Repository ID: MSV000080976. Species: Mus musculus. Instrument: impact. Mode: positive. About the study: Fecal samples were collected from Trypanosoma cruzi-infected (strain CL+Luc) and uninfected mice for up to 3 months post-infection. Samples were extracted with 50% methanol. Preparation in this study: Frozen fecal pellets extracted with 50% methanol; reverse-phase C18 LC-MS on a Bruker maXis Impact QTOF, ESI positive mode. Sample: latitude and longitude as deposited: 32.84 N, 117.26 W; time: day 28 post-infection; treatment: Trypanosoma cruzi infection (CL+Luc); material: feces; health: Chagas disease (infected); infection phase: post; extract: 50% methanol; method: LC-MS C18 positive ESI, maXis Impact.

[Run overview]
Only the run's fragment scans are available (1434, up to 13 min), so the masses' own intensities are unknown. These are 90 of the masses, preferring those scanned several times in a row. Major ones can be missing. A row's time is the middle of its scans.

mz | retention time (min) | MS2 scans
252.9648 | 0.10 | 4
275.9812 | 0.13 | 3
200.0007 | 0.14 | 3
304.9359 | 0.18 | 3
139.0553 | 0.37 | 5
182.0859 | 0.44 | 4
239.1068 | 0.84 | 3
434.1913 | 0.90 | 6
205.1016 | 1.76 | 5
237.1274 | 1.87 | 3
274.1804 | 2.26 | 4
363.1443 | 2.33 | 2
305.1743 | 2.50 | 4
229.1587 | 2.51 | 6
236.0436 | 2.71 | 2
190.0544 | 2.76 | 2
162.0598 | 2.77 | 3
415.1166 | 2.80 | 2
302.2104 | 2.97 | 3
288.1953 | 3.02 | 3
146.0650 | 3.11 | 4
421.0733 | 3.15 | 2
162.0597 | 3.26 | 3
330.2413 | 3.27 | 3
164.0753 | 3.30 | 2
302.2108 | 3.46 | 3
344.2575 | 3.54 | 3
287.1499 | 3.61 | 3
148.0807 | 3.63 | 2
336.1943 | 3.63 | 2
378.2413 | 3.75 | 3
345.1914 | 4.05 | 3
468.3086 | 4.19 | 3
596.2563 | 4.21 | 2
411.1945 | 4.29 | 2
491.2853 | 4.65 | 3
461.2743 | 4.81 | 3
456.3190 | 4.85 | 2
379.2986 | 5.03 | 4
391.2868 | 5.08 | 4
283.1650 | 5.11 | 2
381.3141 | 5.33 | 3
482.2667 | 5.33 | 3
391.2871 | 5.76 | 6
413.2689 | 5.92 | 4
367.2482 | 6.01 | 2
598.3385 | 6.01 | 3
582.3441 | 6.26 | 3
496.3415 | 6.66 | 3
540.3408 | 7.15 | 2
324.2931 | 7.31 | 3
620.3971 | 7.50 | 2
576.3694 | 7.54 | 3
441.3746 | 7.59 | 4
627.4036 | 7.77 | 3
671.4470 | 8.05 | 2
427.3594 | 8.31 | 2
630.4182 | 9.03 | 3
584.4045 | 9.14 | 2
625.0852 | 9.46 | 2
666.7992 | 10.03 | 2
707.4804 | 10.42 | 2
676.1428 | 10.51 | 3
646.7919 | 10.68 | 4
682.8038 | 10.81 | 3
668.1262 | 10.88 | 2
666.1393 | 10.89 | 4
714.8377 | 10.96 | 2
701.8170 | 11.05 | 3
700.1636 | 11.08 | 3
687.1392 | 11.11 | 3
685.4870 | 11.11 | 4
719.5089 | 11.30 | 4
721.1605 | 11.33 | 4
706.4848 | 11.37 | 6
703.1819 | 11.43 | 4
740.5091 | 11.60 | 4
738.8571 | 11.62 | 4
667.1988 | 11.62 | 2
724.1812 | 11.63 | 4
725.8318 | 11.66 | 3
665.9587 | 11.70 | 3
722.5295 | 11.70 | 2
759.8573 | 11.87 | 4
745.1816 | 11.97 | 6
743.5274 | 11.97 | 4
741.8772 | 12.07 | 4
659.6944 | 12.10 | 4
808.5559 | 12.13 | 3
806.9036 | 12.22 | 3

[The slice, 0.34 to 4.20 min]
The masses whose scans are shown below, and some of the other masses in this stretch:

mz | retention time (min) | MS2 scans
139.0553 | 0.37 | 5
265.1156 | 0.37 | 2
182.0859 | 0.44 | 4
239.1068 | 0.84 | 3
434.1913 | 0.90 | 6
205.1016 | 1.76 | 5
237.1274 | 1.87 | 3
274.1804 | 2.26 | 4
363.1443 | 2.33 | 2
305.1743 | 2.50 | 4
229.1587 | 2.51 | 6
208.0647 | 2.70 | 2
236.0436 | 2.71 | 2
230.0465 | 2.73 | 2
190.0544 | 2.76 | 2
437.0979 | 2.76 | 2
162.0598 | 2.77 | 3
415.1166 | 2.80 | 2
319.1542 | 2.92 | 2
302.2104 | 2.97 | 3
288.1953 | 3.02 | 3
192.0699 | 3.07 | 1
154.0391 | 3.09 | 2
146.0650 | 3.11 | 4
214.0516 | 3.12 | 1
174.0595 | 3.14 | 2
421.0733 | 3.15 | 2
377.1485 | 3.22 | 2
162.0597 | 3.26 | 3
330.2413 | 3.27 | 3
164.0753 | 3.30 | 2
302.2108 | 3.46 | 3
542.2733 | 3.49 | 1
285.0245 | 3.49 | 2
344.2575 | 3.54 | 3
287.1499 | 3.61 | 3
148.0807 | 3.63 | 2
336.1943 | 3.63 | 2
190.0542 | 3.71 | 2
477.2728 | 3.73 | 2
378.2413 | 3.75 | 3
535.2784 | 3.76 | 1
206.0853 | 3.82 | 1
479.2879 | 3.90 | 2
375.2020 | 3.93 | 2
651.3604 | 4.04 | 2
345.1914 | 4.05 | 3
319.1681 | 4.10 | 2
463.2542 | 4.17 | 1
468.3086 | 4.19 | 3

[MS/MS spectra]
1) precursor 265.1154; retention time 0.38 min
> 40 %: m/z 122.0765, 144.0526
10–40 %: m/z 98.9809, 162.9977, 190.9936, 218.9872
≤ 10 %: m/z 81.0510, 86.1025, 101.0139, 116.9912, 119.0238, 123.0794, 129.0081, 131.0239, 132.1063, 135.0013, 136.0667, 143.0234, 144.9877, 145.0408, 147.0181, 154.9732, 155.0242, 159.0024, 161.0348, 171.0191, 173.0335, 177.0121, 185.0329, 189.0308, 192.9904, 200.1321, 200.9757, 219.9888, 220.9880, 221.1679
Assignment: Tentative composition C12H17N4OS+. Class: Diazines.
Fragment ions: 122.0765: C3H12N3S+ (loss of C9H5NO); 177.0121: C8H5N2OS+ (loss of C4H12N2)

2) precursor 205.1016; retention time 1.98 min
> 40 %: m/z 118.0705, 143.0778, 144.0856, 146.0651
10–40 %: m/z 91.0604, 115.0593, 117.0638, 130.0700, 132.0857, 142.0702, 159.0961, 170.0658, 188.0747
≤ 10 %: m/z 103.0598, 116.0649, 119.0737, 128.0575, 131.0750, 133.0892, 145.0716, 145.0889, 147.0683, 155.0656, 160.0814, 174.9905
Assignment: Formula C8H16N2O2S ([M+H]+), rings plus double bonds: 2. No structure assigned.
Fragment ions: 115.0593: C6H11S+ (loss of C2H6N2O2); 118.0705: C5H12NS+ (loss of C3H5NO2); 130.0700: C6H12NS+ (loss of C2H5NO2); 132.0857: C6H14NS+ (loss of C2H3NO2); 142.0702: C7H12NS+ (loss of CH5NO2); 144.0856: C7H14NS+ (loss of CH3NO2); 146.0651: C6H12NOS+ (loss of C2H5NO); 155.0656: C7H11N2S+; 159.0961: C7H15N2S+ (loss of CH2O2); 170.0658: C8H12NOS+ (loss of H2O + NH3); 188.0747: C8H14NO2S+ (loss of NH3)

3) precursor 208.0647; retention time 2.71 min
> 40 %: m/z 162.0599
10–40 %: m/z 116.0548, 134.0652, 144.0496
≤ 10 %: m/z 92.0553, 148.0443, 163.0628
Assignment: The ion is C7H14NO4S+. Class: Carboxylic acids and derivatives.
Fragment ions: 116.0548: C5H10NS+ (loss of C2H4O4); 134.0652: C5H12NOS+ (loss of C2H2O3); 144.0496: C6H10NOS+ (loss of CH2O2 + H2O); 148.0443: C5H10NO2S+ (loss of C2H4O2); 162.0599: C6H12NO2S+ (loss of CH2O2)

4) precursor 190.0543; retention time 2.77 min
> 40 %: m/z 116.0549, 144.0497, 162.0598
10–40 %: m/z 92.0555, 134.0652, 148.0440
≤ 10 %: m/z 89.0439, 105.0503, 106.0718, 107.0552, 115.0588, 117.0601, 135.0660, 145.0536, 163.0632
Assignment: The ion is C7H12NO3S+. Class: Carboxylic acids and derivatives.
Fragment ions: 89.0439: C4H9S+ (loss of C3H3NO3); 116.0549: C5H10NS+ (loss of C2H2O3); 134.0652: C5H12NOS+ (loss of C2O2); 144.0497: C6H10NOS+ (loss of CH2O2); 148.0440: C5H10NO2S+ (loss of C2H2O); 162.0598: C6H12NO2S+ (loss of CO)

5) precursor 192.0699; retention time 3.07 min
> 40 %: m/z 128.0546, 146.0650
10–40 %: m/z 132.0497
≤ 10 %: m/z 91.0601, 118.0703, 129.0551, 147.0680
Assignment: [M+H]+ of C7H13NO3S; best candidate, uncertain: N-acetyl-dl-methionine, CSCCC(NC(C)=O)C(=O)O. Class: Carboxylic acids and derivatives.
Fragment ions: 118.0703: C5H12NS+ (loss of C2H2O3); 128.0546: C6H10NS+ (loss of CH2O2 + H2O); 132.0497: C5H10NOS+ (loss of C2H4O2); 146.0650: C6H12NOS+ (loss of CH2O2)
Possible structures for C7H13NO3S [M+H]+ (probability): 0.52 N-acetyl-dl-methionine, CSCCC(NC(C)=O)C(=O)O; 0.05 CC(=O)CNC(CCS)C(=O)O; 0.43 none of these

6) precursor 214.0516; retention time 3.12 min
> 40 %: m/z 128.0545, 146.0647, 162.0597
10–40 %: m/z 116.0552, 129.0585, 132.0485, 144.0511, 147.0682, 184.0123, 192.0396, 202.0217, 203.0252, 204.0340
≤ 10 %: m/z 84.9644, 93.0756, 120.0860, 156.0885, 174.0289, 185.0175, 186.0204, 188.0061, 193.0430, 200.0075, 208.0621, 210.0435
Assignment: Comes out with scan 5, and the two masses fit one molecule, C7H13NO3S, as [M+H]+ there and [M+Na]+ here. The ion is then C7H13NNaO3S+.
Fragment ions: 128.0545: C6H10NS+ (loss of CH3NaO3); 132.0485: C5H10NOS+ (loss of C2H3NaO2); 146.0647: C6H12NOS+ (loss of CHNaO2); 162.0597: C6H12NO2S+ (loss of CHNaO); 186.0204: C5H9NNaO3S+ (loss of C2H4)

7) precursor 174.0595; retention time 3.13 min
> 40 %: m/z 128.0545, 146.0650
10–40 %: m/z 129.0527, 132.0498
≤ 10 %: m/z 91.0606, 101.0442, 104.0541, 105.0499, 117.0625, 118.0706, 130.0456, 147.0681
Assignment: Elutes with scan 5, and together they fit one molecule, C7H13NO3S, as [M+H]+ there and [M+H-H2O]+ here. The ion is then C7H12NO2S+.
Fragment ions: 104.0541: C4H10NS+ (loss of C3H2O2); 118.0706: C5H12NS+ (loss of C2O2); 128.0545: C6H10NS+ (loss of CH2O2); 132.0498: C5H10NOS+ (loss of C2H2O); 146.0650: C6H12NOS+ (loss of CO)
Possible structures for C7H13NO3S [M+H-H2O]+ (probability): 0.21 N-acetyl-dl-methionine, CSCCC(NC(C)=O)C(=O)O; 0.79 none of these

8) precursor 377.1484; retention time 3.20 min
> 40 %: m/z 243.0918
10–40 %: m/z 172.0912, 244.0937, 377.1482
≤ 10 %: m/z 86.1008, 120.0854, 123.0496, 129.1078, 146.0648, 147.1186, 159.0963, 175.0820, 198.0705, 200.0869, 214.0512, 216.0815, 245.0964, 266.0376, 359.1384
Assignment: Riboflavin, Cc1cc2nc3c(=O)[nH]c(=O)nc-3n(CC(O)C(O)C(O)CO)c2cc1C; C17H20N4O6, [M+H]+. No standard was run.
Fragment ions: 214.0512: C12H8NO3+ (loss of C5H13N3O3); 216.0815: C16H10N+; 359.1384: C17H19N4O5+ (loss of H2O); 377.1482: C17H21N4O6+ (precursor)
Possible structures for C17H20N4O6 [M+H]+ (probability): 0.93 Riboflavin, Cc1cc2nc3c(=O)[nH]c(=O)nc-3n(CC(O)C(O)C(O)CO)c2cc1C; 0.07 none of these

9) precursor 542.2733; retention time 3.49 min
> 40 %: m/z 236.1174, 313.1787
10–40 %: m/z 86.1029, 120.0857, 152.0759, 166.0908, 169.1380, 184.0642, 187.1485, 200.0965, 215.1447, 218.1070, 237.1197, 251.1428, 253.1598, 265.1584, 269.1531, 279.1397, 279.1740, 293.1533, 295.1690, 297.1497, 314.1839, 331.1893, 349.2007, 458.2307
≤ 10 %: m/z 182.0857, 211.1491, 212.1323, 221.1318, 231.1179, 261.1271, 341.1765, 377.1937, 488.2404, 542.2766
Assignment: Likely formula C25H39N3O10 ([M+H]+, ion C25H40N3O10+). Class: Carboxylic acids and derivatives.
Fragment ions: 187.1485: C14H19+; 211.1491: C16H19+; 215.1447: C15H19O+; 231.1179: C18H15+; 253.1598: C18H21O+; 279.1397: C19H19O2+; 297.1497: C19H21O3+; 313.1787: C15H25N2O5+; 377.1937: C16H29N2O8+ (loss of C9H11NO2); 458.2307: C24H32N3O6+; 488.2404: C25H34N3O7+ (loss of 3 H2O); 542.2766: C25H40N3O10+ (precursor)
Possible structures for C25H39N3O10 [M+H]+ (probability): 0.18 CC(C)CC(NC(=O)C(NCC(=O)C(O)C(O)C(O)CO)C(C)O)C(=O)NC(Cc1ccccc1)C(=O)O (in silico); 0.03 CCC(C)C(NC(=O)C(NCC(=O)C(O)C(O)C(O)CO)C(C)O)C(=O)NC(Cc1ccccc1)C(=O)O (in silico); 0.79 none of these

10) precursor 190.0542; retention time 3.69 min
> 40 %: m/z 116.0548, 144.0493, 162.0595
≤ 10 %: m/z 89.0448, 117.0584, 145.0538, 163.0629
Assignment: Likely formula C7H11NO3S ([M+H]+, ion C7H12NO3S+). Class: Carboxylic acids and derivatives.
Fragment ions: 116.0548: C5H10NS+ (loss of C2H2O3); 144.0493: C6H10NOS+ (loss of CH2O2); 162.0595: C6H12NO2S+ (loss of CO)

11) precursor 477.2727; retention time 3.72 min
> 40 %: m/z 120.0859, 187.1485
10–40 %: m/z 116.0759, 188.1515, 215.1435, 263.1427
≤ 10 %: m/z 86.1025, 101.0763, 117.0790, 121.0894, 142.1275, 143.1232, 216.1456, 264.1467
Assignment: Likely formula C24H36N4O6 ([M+H]+, ion C24H37N4O6+). Class: Polypeptides.
Fragment ions: 187.1485: C14H19+; 215.1435: C15H19O+; 263.1427: C14H19N2O3+
Possible structures for C24H36N4O6 [M+H]+ (probability): 0.13 CCC(C)C(NC(=O)C(N)C(C)O)C(=O)NC(Cc1ccccc1)C(=O)N1CCCC1C(=O)O (in silico); 0.08 CC(C)CC(NC(=O)C(N)C(C)O)C(=O)NC(Cc1ccccc1)C(=O)N1CCCC1C(=O)O (in silico); 0.79 none of these

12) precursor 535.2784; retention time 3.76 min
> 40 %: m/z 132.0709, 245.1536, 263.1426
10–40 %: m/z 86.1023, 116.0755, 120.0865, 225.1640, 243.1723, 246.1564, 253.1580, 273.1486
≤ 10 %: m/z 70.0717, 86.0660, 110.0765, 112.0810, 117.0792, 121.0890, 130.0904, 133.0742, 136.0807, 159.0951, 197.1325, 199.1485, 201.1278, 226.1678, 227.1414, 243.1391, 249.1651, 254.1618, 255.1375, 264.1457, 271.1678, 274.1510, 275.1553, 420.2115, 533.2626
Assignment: Likely formula C26H38N4O8 ([M+H]+, ion C26H39N4O8+). Class: Polypeptides.
Fragment ions: 225.1640: C17H21+; 227.1414: C11H19N2O3+; 243.1723: C12H23N2O3+

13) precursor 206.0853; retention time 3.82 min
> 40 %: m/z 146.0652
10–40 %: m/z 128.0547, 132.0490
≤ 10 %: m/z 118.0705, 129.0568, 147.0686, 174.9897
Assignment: Best formula C8H15NO3S as [M+H]+; not identified further.
Fragment ions: 118.0705: C5H12NS+ (loss of C3H4O3); 128.0547: C6H10NS+ (loss of C2H6O3); 132.0490: C5H10NOS+ (loss of C3H6O2); 146.0652: C6H12NOS+ (loss of C2H4O2)

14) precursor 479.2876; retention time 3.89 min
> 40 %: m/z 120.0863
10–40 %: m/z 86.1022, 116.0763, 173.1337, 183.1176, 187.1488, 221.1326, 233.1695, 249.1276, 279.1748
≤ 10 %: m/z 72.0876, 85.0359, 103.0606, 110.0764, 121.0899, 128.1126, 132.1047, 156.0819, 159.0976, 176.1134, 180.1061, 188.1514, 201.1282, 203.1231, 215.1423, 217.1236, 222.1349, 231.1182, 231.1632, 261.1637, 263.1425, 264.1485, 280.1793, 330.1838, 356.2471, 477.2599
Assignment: By mass alone: 173.1337 C13H17+, 156.0819 C11H10N+.

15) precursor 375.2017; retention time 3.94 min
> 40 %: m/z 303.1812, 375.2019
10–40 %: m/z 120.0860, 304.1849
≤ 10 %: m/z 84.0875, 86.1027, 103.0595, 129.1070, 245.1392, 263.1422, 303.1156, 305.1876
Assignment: Likely formula C16H32O8 ([M+Na]+, ion C16H32NaO8+). Class: Carboxylic acids and derivatives.
Possible structures for C16H32O8 [M+Na]+ (probability): 0.10 CCCOCCOCCOCCOCCOCCOCCC(=O)O; 0.08 CC(C)OCCOCCOCCOCCOCCOCCC(=O)O; 0.82 none of these

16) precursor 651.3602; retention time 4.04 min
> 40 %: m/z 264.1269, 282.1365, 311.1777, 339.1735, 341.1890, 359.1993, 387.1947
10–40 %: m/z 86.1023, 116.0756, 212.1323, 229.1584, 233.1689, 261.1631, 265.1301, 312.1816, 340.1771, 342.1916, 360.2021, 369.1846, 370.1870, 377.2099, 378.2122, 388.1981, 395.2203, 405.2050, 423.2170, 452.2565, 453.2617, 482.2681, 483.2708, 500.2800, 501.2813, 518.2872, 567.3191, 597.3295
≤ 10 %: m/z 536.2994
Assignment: Likely formula C32H50N4O10 ([M+H]+, ion C32H51N4O10+). Class: Carboxylic acids and derivatives.
Fragment ions: 282.1365: C14H20NO5+; 311.1777: C19H23N2O2+; 359.1993: C20H27N2O4+; 369.1846: C21H25N2O4+; 377.2099: C20H29N2O5+; 387.1947: C21H27N2O5+; 405.2050: C21H29N2O6+; 423.2170: C21H31N2O7+; 500.2800: C27H38N3O6+ (loss of C5H13NO4); 518.2872: C27H40N3O7+ (loss of C5H11NO3); 536.2994: C27H42N3O8+ (loss of C5H9NO2); 597.3295: C32H45N4O7+ (loss of 3 H2O)
Possible structures for C32H50N4O10 [M+H]+ (probability): 0.18 CC(C)CC(NC(=O)C(Cc1ccccc1)NCC(=O)C(O)C(O)C(O)CO)C(=O)NC(CC(C)C)C(=O)N1CCCC1C(=O)O (in silico); 0.82 none of these

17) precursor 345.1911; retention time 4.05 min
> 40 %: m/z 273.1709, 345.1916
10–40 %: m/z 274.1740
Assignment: Likely formula C15H30O7 ([M+Na]+, ion C15H30NaO7+).
Possible structures for C15H30O7 [M+Na]+ (probability): 0.22 CC(O)COC(C)COC(C)COC(C)COCCC(=O)O; 0.12 CC(O)COC(C)COC(C)COC(C)COC(C)C(=O)O (in silico); 0.07 CCCCOCCOCCOCCOCCOCCC(=O)O; 0.59 none of these

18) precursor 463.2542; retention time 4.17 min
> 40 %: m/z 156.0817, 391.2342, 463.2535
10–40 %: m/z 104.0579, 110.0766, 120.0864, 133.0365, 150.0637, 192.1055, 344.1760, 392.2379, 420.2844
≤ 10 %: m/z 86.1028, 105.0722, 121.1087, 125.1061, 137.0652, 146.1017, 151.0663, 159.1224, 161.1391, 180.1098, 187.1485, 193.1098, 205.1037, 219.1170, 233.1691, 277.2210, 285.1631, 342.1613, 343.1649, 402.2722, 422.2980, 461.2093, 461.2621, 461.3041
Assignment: Tentative composition C26H39O5S+. This ion alone may not settle the call. Much of the strong signal is not assigned to this ion.

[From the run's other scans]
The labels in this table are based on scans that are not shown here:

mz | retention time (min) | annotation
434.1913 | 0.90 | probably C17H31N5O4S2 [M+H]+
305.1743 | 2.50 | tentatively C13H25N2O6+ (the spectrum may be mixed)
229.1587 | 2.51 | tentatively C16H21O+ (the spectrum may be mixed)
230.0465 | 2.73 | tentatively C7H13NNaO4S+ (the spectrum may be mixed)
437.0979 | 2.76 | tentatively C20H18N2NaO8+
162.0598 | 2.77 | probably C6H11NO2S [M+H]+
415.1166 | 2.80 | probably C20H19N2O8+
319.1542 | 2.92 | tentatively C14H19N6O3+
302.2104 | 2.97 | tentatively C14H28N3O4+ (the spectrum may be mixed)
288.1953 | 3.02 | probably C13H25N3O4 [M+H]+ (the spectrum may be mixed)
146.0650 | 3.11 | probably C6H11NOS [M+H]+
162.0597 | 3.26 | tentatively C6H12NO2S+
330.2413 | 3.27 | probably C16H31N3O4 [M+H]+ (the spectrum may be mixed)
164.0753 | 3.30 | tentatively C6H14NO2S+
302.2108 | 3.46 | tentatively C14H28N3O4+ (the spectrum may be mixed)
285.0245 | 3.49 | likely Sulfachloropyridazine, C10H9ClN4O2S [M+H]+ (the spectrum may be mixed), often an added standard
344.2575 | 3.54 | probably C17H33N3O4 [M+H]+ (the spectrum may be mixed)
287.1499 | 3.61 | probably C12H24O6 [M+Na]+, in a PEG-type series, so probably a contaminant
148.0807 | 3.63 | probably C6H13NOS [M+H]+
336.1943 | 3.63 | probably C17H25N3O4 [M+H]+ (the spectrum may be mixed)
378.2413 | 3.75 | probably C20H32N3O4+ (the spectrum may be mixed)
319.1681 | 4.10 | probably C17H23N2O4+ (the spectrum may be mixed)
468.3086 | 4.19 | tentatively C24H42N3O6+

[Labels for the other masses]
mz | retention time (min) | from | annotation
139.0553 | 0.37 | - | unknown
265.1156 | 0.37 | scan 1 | tentatively C12H17N4OS+
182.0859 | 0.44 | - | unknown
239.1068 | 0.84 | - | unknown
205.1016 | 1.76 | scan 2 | probably C8H16N2O2S [M+H]+
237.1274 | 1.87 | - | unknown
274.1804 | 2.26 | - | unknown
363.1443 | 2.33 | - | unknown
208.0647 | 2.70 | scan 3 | C7H14NO4S+
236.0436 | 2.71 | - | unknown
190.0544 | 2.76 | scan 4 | C7H12NO3S+
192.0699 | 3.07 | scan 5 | tentatively N-acetyl-dl-methionine, C7H13NO3S [M+H]+
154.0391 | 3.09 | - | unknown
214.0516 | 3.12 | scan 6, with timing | probably [M+Na]+ of the molecule that gives 192.0699 (tentatively N-acetyl-dl-methionine)
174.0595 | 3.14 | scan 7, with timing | probably [M+H-H2O]+ of the molecule that gives 192.0699 (tentatively N-acetyl-dl-methionine)
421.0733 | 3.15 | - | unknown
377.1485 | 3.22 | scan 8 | Riboflavin, C17H20N4O6 [M+H]+
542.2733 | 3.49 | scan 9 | probably C25H39N3O10 [M+H]+
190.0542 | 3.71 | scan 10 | probably C7H11NO3S [M+H]+
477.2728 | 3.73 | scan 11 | probably C24H36N4O6 [M+H]+
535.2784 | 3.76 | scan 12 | probably C26H38N4O8 [M+H]+
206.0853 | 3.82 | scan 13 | probably C8H15NO3S [M+H]+
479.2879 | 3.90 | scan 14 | unknown
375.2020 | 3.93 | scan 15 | probably C16H32O8 [M+Na]+, in a PEG-type series, so probably a contaminant
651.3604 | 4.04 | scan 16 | probably C32H50N4O10 [M+H]+
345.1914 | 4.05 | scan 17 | probably C15H30O7 [M+Na]+
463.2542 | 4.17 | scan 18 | tentatively C26H39O5S+ (the spectrum may be mixed), in a PEG-type series, so probably a contaminant

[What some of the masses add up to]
- At 3.07 min, 3 masses probably come from one molecule, tentatively N-acetyl-dl-methionine (C7H13NO3S): 192.0699 [M+H]+, 214.0516 [M+Na]+ and 174.0595 [M+H-H2O]+.